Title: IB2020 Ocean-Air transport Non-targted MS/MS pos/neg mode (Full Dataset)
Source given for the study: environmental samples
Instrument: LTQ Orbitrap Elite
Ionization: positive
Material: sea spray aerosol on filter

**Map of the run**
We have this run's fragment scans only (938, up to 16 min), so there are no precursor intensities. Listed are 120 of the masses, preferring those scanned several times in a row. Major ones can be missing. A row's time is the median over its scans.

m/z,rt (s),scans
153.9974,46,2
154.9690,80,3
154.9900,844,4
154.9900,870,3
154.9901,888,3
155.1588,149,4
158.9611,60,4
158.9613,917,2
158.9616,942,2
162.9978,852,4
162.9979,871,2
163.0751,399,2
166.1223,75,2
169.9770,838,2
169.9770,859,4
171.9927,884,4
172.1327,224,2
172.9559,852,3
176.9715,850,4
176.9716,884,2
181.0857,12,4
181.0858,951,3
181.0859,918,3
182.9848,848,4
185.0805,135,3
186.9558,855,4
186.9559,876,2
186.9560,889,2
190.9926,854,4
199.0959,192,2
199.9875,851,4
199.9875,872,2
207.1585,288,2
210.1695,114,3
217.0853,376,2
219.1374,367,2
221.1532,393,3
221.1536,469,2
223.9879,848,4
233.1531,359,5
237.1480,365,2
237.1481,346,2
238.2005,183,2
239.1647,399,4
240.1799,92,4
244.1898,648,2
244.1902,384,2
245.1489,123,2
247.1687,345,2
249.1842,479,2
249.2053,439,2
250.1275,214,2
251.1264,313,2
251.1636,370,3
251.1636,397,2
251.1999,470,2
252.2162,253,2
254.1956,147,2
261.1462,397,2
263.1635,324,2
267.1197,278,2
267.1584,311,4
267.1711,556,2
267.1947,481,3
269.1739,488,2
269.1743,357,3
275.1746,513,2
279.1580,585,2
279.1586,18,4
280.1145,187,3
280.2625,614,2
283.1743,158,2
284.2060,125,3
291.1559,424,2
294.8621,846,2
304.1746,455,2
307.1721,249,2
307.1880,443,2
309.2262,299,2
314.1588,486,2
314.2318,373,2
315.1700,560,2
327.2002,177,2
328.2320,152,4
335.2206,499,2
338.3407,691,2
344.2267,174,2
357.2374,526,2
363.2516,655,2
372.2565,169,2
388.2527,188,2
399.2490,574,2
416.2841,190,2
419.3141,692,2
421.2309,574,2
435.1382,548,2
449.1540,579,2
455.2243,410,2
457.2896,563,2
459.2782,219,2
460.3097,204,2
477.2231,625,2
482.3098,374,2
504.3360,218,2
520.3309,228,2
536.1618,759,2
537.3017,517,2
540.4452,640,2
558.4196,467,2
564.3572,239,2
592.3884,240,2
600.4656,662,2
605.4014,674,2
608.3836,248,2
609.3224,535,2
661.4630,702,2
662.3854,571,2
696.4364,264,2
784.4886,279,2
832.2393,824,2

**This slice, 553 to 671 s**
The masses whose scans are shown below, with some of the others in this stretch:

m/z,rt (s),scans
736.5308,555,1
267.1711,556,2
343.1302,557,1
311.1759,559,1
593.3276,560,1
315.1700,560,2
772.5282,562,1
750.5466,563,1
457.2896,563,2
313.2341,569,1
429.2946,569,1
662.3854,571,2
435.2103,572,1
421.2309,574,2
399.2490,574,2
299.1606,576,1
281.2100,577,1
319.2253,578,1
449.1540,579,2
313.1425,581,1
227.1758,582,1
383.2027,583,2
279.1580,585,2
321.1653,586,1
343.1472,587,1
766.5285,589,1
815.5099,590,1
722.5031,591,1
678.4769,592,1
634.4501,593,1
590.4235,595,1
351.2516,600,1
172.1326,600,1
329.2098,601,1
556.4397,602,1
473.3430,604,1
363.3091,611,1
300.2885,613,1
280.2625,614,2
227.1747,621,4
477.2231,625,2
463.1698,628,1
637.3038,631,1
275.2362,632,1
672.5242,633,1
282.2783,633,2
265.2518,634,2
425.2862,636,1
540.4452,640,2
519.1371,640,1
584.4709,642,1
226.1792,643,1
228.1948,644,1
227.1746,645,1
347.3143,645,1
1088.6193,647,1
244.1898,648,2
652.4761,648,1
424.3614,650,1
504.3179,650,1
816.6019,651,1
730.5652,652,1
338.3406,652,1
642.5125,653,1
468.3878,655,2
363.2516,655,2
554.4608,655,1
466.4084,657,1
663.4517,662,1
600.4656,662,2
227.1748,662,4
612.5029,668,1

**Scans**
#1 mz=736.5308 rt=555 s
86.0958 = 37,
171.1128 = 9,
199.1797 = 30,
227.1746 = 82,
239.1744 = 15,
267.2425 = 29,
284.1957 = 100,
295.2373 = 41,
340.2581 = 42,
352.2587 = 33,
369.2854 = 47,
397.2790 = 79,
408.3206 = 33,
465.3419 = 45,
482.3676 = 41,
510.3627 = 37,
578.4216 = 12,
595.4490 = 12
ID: C38H70N7O7+; most likely C38H69N7O7 as [M+H]+. No structure assigned.
Peak assignments:
  578.4216 C26H56N7O7+
  510.3627 C26H48N5O5+
  482.3676 C25H48N5O4+
  465.3419 C25H45N4O4+
  408.3206 C23H42N3O3+
  397.2790 C20H37N4O4+
  369.2854 C19H37N4O3+
  352.2587 C19H34N3O3+
  340.2581 C18H34N3O3+
  295.2373 C17H31N2O2+
  284.1957 C14H26N3O3+
  267.2425 C16H31N2O+
  239.1744 C13H23N2O2+
  227.1746 C12H23N2O2+
  199.1797 C11H23N2O+
  171.1128 C8H15N2O2+
  86.0958 C5H12N+

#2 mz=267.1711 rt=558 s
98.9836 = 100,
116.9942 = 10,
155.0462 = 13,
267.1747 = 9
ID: Likely Tributyl phosphate, CCCCOP(=O)(OCCCC)OCCCC (C12H27O4P, [M+H]+). Class: Organic phosphoric acids and derivatives.
Peak assignments:
  155.0462 C4H12O4P+
  98.9836 H4O4P+
Ranked candidates for C12H27O4P [M+H]+:
  Tributyl phosphate, CCCCOP(=O)(OCCCC)OCCCC: 83%
  something else: 17%

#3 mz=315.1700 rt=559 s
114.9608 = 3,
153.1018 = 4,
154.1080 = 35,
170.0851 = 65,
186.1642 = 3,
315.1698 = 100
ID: Fragments with one fitting formula: 154.1080 C6H12N5+, 153.1018 C8H13N2O+.

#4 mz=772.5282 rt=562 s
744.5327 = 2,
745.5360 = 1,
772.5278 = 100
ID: C39H71N7NaO7+; most likely C39H71N7O7 as [M+Na]+. No structure assigned. Class: Carboxylic acids and derivatives. This ion alone may not settle the call.
Peak assignments:
  772.5278 precursor
  744.5327 C38H71N7NaO6+

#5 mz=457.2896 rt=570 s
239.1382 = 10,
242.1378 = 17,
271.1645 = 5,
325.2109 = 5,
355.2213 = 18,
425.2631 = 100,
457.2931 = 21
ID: Ion formula probably C23H41N2O7+.
Peak assignments:
  457.2931 precursor
  425.2631 C22H37N2O6+
  355.2213 C18H31N2O5+
  325.2109 C17H29N2O4+
  271.1645 C13H23N2O4+
  242.1378 C12H20NO4+
  239.1382 C12H19N2O3+

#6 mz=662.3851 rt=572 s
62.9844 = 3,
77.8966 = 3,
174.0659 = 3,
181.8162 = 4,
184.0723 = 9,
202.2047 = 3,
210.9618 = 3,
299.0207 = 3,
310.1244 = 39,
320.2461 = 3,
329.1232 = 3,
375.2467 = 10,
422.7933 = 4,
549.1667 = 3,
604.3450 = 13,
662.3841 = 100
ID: C34H57NNaO10+; most likely C34H57NO10 as [M+Na]+. No structure assigned.
Peak assignments:
  662.3841 precursor
  310.1244 C13H21NNaO6+
  62.9844 C2NaO+

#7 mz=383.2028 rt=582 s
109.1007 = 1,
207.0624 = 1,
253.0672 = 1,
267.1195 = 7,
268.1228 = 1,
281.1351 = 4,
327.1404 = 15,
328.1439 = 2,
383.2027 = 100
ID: Likely Tributyl citrate, CCCCOC(=O)CC(O)(CC(=O)OCCCC)C(=O)OCCCC (C18H32O7, [M+Na]+). Class: Carboxylic acids and derivatives.
Peak assignments:
  383.2027 precursor
  327.1404 C14H24NaO7+
  281.1351 C13H22NaO5+
  267.1195 C12H20NaO5+
  253.0672 C10H14NaO6+
  207.0624 C9H12NaO4+
  109.1007 C8H13+
Ranked candidates for C18H32O7 [M+Na]+:
  Tributyl citrate, CCCCOC(=O)CC(O)(CC(=O)OCCCC)C(=O)OCCCC: 86%
  tris(2-methylpropyl) 2-hydroxypropane-1,2,3-tricarboxylate, CC(C)COC(=O)CC(O)(CC(=O)OCC(C)C)C(=O)OCC(C)C: 6%
  something else: 8%

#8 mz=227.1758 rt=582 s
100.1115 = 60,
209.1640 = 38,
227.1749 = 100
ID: Precursor loses H2O to 209.1640. Fragments with one fitting formula: 100.1115 C6H14N+.

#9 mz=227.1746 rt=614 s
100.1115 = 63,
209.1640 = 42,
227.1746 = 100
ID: [M+H]+ of C12H22N2O2; best candidate, uncertain: 1,8-diazacyclotetradecane-2,7-dione, O=C1CCCCC(=O)NCCCCCCN1.
Peak assignments:
  227.1746 precursor
  209.1640 C12H21N2O+
  100.1115 C6H14N+
Ranked candidates for C12H22N2O2 [M+H]+:
  1,8-diazacyclotetradecane-2,7-dione, O=C1CCCCC(=O)NCCCCCCN1: 65%
  something else: 35%

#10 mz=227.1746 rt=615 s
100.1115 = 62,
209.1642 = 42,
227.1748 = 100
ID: [M+H]+ of C12H22N2O2; best candidate, uncertain: 1,8-diazacyclotetradecane-2,7-dione, O=C1CCCCC(=O)NCCCCCCN1.
Peak assignments:
  227.1748 precursor
  209.1642 C12H21N2O+
  100.1115 C6H14N+
Ranked candidates for C12H22N2O2 [M+H]+:
  1,8-diazacyclotetradecane-2,7-dione, O=C1CCCCC(=O)NCCCCCCN1: 65%
  something else: 35%

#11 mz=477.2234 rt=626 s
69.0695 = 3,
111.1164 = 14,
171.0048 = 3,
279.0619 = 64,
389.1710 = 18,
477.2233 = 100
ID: [M+Na]+ of C27H34O6; a weak lead is CC(C)C(=O)OCC(C)(C)C(OC(=O)c1ccccc1C(=O)OCc1ccccc1)C(C)C or something close to it.
Peak assignments:
  477.2233 precursor
  389.1710 C23H26NaO4+
  279.0619 C15H12NaO4+
  111.1164 C8H15+
  69.0695 C5H9+

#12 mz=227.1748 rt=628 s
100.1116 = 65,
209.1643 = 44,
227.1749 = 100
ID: [M+H]+ of C12H22N2O2; best candidate, uncertain: 1,8-diazacyclotetradecane-2,7-dione, O=C1CCCCC(=O)NCCCCCCN1.
Peak assignments:
  227.1749 precursor
  209.1643 C12H21N2O+
  100.1116 C6H14N+
Ranked candidates for C12H22N2O2 [M+H]+:
  1,8-diazacyclotetradecane-2,7-dione, O=C1CCCCC(=O)NCCCCCCN1: 65%
  something else: 35%

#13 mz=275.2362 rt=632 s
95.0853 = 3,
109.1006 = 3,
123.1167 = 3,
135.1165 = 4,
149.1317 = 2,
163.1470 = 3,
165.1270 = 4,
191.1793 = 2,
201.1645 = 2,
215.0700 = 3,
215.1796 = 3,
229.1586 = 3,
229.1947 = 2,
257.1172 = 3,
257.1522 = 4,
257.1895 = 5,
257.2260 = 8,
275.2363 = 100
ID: Ion formula C19H31O+; adduct and structure open.
Peak assignments:
  275.2363 precursor
  257.2260 C19H29+
  229.1947 C17H25+
  191.1793 C14H23+
  165.1270 C11H17O+
  163.1470 C12H19+
  149.1317 C11H17+
  135.1165 C10H15+
  123.1167 C9H15+
  109.1006 C8H13+
  95.0853 C7H11+
Ranked candidates:
  C=C1CCCC2(C)C1CCC1C3OCCC3(C)CCC12 as [M+H]+: 8%
  CC12CCCC1C1CCC3CC(=O)CCC3(C)C1CC2 as [M+H]+: 6%
  Androstane-3,17-diol, CC12CCC3C(CCC4CC(O)CCC43C)C1CCC2O as [M+H-H2O]+: 5%
  (5alpha)-androstan-17-one, CC12CCC3C(CCC4CCCCC43C)C1CCC2=O as [M+H]+: 4%
  C=C1CC2C3CCC4CC(O)CCC4C3CCC2(C)C1 as [M+H]+: 4%
  something else: 73%

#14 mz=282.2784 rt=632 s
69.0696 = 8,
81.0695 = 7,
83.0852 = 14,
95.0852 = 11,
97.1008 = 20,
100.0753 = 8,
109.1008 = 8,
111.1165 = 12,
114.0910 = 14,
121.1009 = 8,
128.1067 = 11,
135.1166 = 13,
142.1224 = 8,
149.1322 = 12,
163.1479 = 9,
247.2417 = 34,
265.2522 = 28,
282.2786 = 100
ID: Tentatively the lipid FA 18:1 amide (C18H35NO, [M+H]+).
Peak assignments:
  282.2786 precursor
  265.2522 C18H33O+
  247.2417 C18H31+
  149.1322 C11H17+
  142.1224 C8H16NO+
  135.1166 C10H15+
  128.1067 C7H14NO+
  121.1009 C9H13+
  114.0910 C6H12NO+
  111.1165 C8H15+
  109.1008 C8H13+
  100.0753 C5H10NO+
  97.1008 C7H13+
  95.0852 C7H11+
  83.0852 C6H11+
  81.0695 C6H9+
  69.0696 C5H9+

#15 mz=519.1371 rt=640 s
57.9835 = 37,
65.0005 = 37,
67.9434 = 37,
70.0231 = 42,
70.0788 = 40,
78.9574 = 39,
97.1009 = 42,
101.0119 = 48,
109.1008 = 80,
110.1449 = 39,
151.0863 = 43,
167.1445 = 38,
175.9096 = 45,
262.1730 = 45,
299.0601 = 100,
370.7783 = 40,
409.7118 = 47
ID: Likely siloxane background ion. A better scan would help confirm this.

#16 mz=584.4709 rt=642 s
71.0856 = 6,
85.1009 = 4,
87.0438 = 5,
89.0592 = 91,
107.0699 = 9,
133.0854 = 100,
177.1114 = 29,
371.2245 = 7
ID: [M+NH4]+ of C30H62O9; a weak lead is CCCCCCCCCCCCCCOCCOCCOCCOCCOCCOCCOCCOCCO or something close to it. Class: Organooxygen compounds.
Peak assignments:
  177.1114 C8H17O4+
  133.0854 C6H13O3+
  107.0699 C4H11O3+
  89.0592 C4H9O2+
  87.0438 C4H7O2+
  85.1009 C6H13+
  71.0856 C5H11+

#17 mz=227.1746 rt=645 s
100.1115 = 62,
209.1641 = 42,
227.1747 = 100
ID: [M+H]+ of C12H22N2O2; best candidate, uncertain: 1,8-diazacyclotetradecane-2,7-dione, O=C1CCCCC(=O)NCCCCCCN1.
Peak assignments:
  227.1747 precursor
  209.1641 C12H21N2O+
  100.1115 C6H14N+
Ranked candidates for C12H22N2O2 [M+H]+:
  1,8-diazacyclotetradecane-2,7-dione, O=C1CCCCC(=O)NCCCCCCN1: 65%
  something else: 35%

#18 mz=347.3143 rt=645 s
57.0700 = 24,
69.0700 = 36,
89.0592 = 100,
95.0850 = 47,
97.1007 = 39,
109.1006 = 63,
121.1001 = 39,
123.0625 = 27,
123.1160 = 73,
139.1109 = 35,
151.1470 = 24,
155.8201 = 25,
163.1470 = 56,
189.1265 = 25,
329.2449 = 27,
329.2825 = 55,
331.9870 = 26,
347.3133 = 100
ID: Ion formula probably C20H43O4+.
Peak assignments:
  347.3133 precursor
  163.1470 C12H19+
  151.1470 C11H19+
  139.1109 C9H15O+
  123.1160 C9H15+
  121.1001 C9H13+
  109.1006 C8H13+
  97.1007 C7H13+
  95.0850 C7H11+
  69.0700 C5H9+
  57.0700 C4H9+
Ranked candidates for C20H42O4 [M+H]+:
  icosane-1,2,3,4-tetrol, CCCCCCCCCCCCCCCCC(O)C(O)C(O)CO: 7%
  3-(hydroxymethyl)-7,11,15-trimethylhexadecane-1,2,4-triol, CC(C)CCCC(C)CCCC(C)CCC(O)C(CO)C(O)CO: 6%
  5-butylperoxyperoxyhexadecane, CCCCCCCCCCCC(CCCC)OOOOCCCC: 4%
  something else: 83%

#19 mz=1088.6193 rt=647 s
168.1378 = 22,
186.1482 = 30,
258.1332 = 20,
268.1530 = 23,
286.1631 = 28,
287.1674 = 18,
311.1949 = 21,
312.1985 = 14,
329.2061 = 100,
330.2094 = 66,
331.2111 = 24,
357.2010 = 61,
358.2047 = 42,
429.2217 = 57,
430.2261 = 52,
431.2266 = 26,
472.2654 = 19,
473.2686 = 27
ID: Ion formula probably C51H88N7O18+. The selected precursor is its M+2 isotope peak.

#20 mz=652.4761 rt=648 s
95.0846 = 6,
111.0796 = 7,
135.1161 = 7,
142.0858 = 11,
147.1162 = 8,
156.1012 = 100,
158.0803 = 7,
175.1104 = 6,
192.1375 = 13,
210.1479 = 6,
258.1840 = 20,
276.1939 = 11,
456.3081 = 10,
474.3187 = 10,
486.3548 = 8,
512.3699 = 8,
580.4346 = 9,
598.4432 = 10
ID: Ion formula probably C37H66NO8+.
Peak assignments:
  598.4432 C37H60NO5+
  580.4346 C37H58NO4+
  276.1939 C17H26NO2+
  258.1840 C17H24NO+
  210.1479 C12H20NO2+
  192.1375 C12H18NO+
  175.1104 C12H15O+
  158.0803 C7H12NO3+
  156.1012 C8H14NO2+
  147.1162 C11H15+
  142.0858 C7H12NO2+
  135.1161 C10H15+
  111.0796 C7H11O+
  95.0846 C7H11+

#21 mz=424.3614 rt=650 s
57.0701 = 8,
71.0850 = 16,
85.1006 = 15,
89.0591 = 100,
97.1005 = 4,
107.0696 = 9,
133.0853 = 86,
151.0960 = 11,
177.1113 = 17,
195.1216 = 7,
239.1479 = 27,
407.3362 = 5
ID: Likely Laureth-5, CCCCCCCCCCCCOCCOCCOCCOCCOCCO or a close isomer (C22H46O6, [M+NH4]+). Class: Organooxygen compounds.
Peak assignments:
  407.3362 C22H47O6+
  239.1479 C10H23O6+
  195.1216 C8H19O5+
  151.0960 C6H15O4+
  107.0696 C4H11O3+
  97.1005 C7H13+
  85.1006 C6H13+
  71.0850 C5H11+
  57.0701 C4H9+

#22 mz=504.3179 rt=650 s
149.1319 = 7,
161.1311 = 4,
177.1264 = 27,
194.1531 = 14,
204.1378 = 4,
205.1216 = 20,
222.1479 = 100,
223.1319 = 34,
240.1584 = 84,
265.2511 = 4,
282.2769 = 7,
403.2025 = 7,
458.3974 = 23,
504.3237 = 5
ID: Likely siloxane background ion. A better scan would help confirm this.

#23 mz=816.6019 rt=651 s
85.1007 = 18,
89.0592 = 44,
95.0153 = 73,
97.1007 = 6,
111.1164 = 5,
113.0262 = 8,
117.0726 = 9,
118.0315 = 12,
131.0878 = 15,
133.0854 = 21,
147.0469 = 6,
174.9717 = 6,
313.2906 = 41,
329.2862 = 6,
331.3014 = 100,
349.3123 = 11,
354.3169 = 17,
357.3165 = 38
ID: Ion formula probably C41H86NO14+. The call may need more than this one scan.

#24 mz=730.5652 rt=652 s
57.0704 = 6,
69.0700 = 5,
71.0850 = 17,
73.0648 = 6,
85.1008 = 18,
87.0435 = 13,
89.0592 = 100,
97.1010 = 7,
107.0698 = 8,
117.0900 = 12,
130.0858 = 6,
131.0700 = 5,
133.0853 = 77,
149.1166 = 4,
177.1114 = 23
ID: [M+NH4]+ of C37H76O12; a weak lead is CCCCCCCCCCCCCCCOCCOCCOCCOCCOCCOCCOCCOCCOCCOCCOCCO or something close to it.
Peak assignments:
  177.1114 C8H17O4+
  149.1166 C7H17O3+
  133.0853 C6H13O3+
  131.0700 C6H11O3+
  117.0900 C6H13O2+
  107.0698 C4H11O3+
  97.1010 C7H13+
  89.0592 C4H9O2+
  87.0435 C4H7O2+
  85.1008 C6H13+
  73.0648 C4H9O+
  71.0850 C5H11+
  69.0700 C5H9+
  57.0704 C4H9+

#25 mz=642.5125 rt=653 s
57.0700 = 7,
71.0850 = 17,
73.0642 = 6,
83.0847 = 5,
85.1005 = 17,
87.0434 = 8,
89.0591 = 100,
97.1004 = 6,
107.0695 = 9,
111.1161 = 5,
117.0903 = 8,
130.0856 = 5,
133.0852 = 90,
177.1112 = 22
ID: Ion formula C33H72NO10+; adduct and structure open. Class: Organooxygen compounds.
Peak assignments:
  177.1112 C8H17O4+
  133.0852 C6H13O3+
  117.0903 C6H13O2+
  111.1161 C8H15+
  107.0695 C4H11O3+
  97.1004 C7H13+
  89.0591 C4H9O2+
  87.0434 C4H7O2+
  85.1005 C6H13+
  83.0847 C6H11+
  73.0642 C4H9O+
  71.0850 C5H11+
  57.0700 C4H9+

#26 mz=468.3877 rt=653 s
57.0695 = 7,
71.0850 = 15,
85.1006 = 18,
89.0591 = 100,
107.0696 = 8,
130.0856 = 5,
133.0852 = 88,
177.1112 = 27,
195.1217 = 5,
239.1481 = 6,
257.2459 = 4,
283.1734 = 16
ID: C24H54NO7+; most likely C24H50O7 as [M+NH4]+. No structure assigned. Class: Organooxygen compounds.
Peak assignments:
  283.1734 C12H27O7+
  257.2459 C16H33O2+
  239.1481 C10H23O6+
  195.1217 C8H19O5+
  107.0696 C4H11O3+
  85.1006 C6H13+
  71.0850 C5H11+
  57.0695 C4H9+
Ranked candidates for C24H50O7 [M+NH4]+:
  Hexaethylene glycol monododecyl ether, CCCCCCCCCCCCOCCOCCOCCOCCOCCOCCO: 38%
  CCCCCCCCCCC(C)OCCOCCOCCOCCOCCOCCO (in silico): 5%
  something else: 57%

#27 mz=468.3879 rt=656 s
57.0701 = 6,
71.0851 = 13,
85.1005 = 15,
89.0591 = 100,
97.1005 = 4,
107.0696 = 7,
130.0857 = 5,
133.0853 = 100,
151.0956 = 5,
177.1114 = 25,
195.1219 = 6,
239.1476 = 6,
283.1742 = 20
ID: C24H54NO7+; most likely C24H50O7 as [M+NH4]+. No structure assigned. Class: Organooxygen compounds.
Peak assignments:
  283.1742 C12H27O7+
  239.1476 C10H23O6+
  195.1219 C8H19O5+
  151.0956 C6H15O4+
  107.0696 C4H11O3+
  97.1005 C7H13+
  85.1005 C6H13+
  71.0851 C5H11+
  57.0701 C4H9+
Ranked candidates for C24H50O7 [M+NH4]+:
  Hexaethylene glycol monododecyl ether, CCCCCCCCCCCCOCCOCCOCCOCCOCCOCCO: 38%
  CCCCCCCCCCC(C)OCCOCCOCCOCCOCCOCCO (in silico): 5%
  something else: 57%

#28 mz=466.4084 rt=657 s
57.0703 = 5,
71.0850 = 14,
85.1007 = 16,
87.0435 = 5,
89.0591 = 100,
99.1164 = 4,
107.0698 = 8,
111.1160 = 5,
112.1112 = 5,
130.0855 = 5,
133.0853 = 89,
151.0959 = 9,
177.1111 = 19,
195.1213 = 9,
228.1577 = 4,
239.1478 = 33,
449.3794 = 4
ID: [M+NH4]+ of C25H52O6; a weak lead is CCCCCCCCCCCCCCCOCCOCCOCCOCCOCCO or something close to it. Class: Organooxygen compounds.
Peak assignments:
  239.1478 C10H23O6+
  228.1577 C12H22NO3+
  195.1213 C8H19O5+
  151.0959 C6H15O4+
  111.1160 C8H15+
  107.0698 C4H11O3+
  99.1164 C7H15+
  87.0435 C4H7O2+
  85.1007 C6H13+
  71.0850 C5H11+
  57.0703 C4H9+

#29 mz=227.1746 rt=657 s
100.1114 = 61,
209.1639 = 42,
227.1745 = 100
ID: [M+H]+ of C12H22N2O2; best candidate, uncertain: 1,8-diazacyclotetradecane-2,7-dione, O=C1CCCCC(=O)NCCCCCCN1.
Peak assignments:
  227.1745 precursor
  209.1639 C12H21N2O+
  100.1114 C6H14N+
Ranked candidates for C12H22N2O2 [M+H]+:
  1,8-diazacyclotetradecane-2,7-dione, O=C1CCCCC(=O)NCCCCCCN1: 65%
  something else: 35%

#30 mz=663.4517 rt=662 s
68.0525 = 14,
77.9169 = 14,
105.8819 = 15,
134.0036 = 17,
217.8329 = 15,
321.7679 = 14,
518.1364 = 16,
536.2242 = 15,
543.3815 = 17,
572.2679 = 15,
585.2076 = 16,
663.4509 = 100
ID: Ion formula C42H64O4P+; adduct and structure open. A better scan would help confirm this.

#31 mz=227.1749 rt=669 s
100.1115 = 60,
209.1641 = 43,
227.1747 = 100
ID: [M+H]+ of C12H22N2O2; best candidate, uncertain: 1,8-diazacyclotetradecane-2,7-dione, O=C1CCCCC(=O)NCCCCCCN1.
Peak assignments:
  227.1747 precursor
  209.1641 C12H21N2O+
  100.1115 C6H14N+
Ranked candidates for C12H22N2O2 [M+H]+:
  1,8-diazacyclotetradecane-2,7-dione, O=C1CCCCC(=O)NCCCCCCN1: 65%
  something else: 35%

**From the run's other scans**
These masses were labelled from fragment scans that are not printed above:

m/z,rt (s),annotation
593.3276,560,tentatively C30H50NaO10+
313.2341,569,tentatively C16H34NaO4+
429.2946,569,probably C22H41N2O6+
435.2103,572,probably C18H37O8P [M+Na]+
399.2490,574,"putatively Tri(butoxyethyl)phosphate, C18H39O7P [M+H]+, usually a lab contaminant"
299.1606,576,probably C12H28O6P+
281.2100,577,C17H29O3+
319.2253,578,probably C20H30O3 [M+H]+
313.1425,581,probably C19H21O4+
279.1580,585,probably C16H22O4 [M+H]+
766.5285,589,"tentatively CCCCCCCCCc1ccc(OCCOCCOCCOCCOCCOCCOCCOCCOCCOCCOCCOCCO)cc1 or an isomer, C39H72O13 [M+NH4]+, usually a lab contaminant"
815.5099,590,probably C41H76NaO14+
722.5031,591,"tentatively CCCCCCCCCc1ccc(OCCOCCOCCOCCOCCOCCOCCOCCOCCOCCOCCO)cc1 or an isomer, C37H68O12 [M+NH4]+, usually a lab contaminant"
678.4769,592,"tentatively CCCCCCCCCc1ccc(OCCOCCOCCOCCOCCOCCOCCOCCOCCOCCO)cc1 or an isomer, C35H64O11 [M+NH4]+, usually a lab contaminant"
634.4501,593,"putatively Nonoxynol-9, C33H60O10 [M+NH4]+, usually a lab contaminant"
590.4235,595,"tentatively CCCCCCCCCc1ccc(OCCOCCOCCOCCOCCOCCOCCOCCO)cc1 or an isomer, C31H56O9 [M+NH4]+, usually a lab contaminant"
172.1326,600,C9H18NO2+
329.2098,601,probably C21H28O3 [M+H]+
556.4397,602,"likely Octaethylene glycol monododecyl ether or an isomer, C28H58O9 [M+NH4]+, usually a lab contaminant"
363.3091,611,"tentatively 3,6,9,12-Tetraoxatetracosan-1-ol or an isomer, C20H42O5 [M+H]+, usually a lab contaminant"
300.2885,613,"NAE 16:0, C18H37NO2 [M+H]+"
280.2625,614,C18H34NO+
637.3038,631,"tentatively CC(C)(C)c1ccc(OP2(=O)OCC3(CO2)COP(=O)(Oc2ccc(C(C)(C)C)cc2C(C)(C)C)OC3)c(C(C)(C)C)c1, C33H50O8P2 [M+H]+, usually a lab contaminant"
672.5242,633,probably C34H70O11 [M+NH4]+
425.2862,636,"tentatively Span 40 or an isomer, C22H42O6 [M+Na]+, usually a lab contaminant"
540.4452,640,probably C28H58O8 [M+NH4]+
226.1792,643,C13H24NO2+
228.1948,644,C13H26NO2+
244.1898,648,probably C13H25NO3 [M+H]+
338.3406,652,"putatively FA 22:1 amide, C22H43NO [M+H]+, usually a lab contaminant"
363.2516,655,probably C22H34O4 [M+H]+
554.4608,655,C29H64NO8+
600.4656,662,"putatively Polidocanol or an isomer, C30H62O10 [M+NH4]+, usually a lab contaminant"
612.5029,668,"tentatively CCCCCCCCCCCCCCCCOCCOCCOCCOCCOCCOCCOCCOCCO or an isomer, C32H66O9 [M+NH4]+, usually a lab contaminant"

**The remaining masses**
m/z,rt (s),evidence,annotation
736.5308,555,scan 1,probably C38H69N7O7 [M+H]+
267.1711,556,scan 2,"likely Tributyl phosphate, C12H27O4P [M+H]+, usually a lab contaminant"
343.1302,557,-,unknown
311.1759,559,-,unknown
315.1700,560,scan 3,unknown
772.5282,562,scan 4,probably C39H71N7O7 [M+Na]+
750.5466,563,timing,probably [M+H]+ of the molecule that gives 772.5282 (C39H71N7O7)
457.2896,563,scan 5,tentatively C23H41N2O7+
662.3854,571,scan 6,probably C34H57NO10 [M+Na]+
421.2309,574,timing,"probably [M+Na]+ of the molecule that gives 399.2490 (putatively Tri(butoxyethyl)phosphate), usually a lab contaminant"
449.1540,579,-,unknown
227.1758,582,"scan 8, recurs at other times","unknown (perhaps background, or a peak's tail)"
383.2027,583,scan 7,"likely Tributyl citrate, C18H32O7 [M+Na]+, usually a lab contaminant"
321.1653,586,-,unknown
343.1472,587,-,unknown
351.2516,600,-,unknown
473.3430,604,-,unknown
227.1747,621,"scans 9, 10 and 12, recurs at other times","tentatively 1,8-diazacyclotetradecane-2,7-dione, C12H22N2O2 [M+H]+, usually a lab contaminant (perhaps background, or a peak's tail)"
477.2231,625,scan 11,"tentatively CC(C)C(=O)OCC(C)(C)C(OC(=O)c1ccccc1C(=O)OCc1ccccc1)C(C)C or an isomer, C27H34O6 [M+Na]+, usually a lab contaminant"
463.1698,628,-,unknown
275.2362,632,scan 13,C19H31O+
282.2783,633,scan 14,"tentatively FA 18:1 amide, C18H35NO [M+H]+, usually a lab contaminant"
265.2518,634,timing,"probably [M+H-NH3]+ of the molecule that gives 282.2783 (tentatively FA 18:1 amide), usually a lab contaminant"
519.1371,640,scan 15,probably a siloxane background ion
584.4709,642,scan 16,"tentatively CCCCCCCCCCCCCCOCCOCCOCCOCCOCCOCCOCCOCCO or an isomer, C30H62O9 [M+NH4]+, usually a lab contaminant"
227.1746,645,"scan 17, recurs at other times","tentatively 1,8-diazacyclotetradecane-2,7-dione, C12H22N2O2 [M+H]+, usually a lab contaminant (perhaps background, or a peak's tail)"
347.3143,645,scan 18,tentatively C20H43O4+
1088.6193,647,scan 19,perhaps an isotope peak of C51H88N7O18+
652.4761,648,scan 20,tentatively C37H66NO8+
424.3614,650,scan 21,"likely Laureth-5 or an isomer, C22H46O6 [M+NH4]+, usually a lab contaminant"
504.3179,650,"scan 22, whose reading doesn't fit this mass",unknown
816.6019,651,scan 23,tentatively C41H86NO14+
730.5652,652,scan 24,"tentatively CCCCCCCCCCCCCCCOCCOCCOCCOCCOCCOCCOCCOCCOCCOCCOCCO or an isomer, C37H76O12 [M+NH4]+, usually a lab contaminant"
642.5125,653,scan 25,C33H72NO10+
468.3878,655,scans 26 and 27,probably C24H50O7 [M+NH4]+
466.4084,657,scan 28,"tentatively CCCCCCCCCCCCCCCOCCOCCOCCOCCOCCO or an isomer, C25H52O6 [M+NH4]+, usually a lab contaminant"
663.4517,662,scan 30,probably C42H64O4P+
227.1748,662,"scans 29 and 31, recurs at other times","tentatively 1,8-diazacyclotetradecane-2,7-dione, C12H22N2O2 [M+H]+, usually a lab contaminant (perhaps background, or a peak's tail)"

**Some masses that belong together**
- At 562 s, 2 masses probably come from one molecule, C39H71N7O7: 772.5282 [M+Na]+ and 750.5466 [M+H]+.
- At 574 s, 2 masses probably come from one molecule, putatively Tri(butoxyethyl)phosphate (C18H39O7P), usually a lab contaminant: 399.2490 [M+H]+ and 421.2309 [M+Na]+.
- At 633 s, 2 masses probably come from one molecule, tentatively FA 18:1 amide (C18H35NO), usually a lab contaminant: 282.2783 [M+H]+ and 265.2518 [M+H-NH3]+.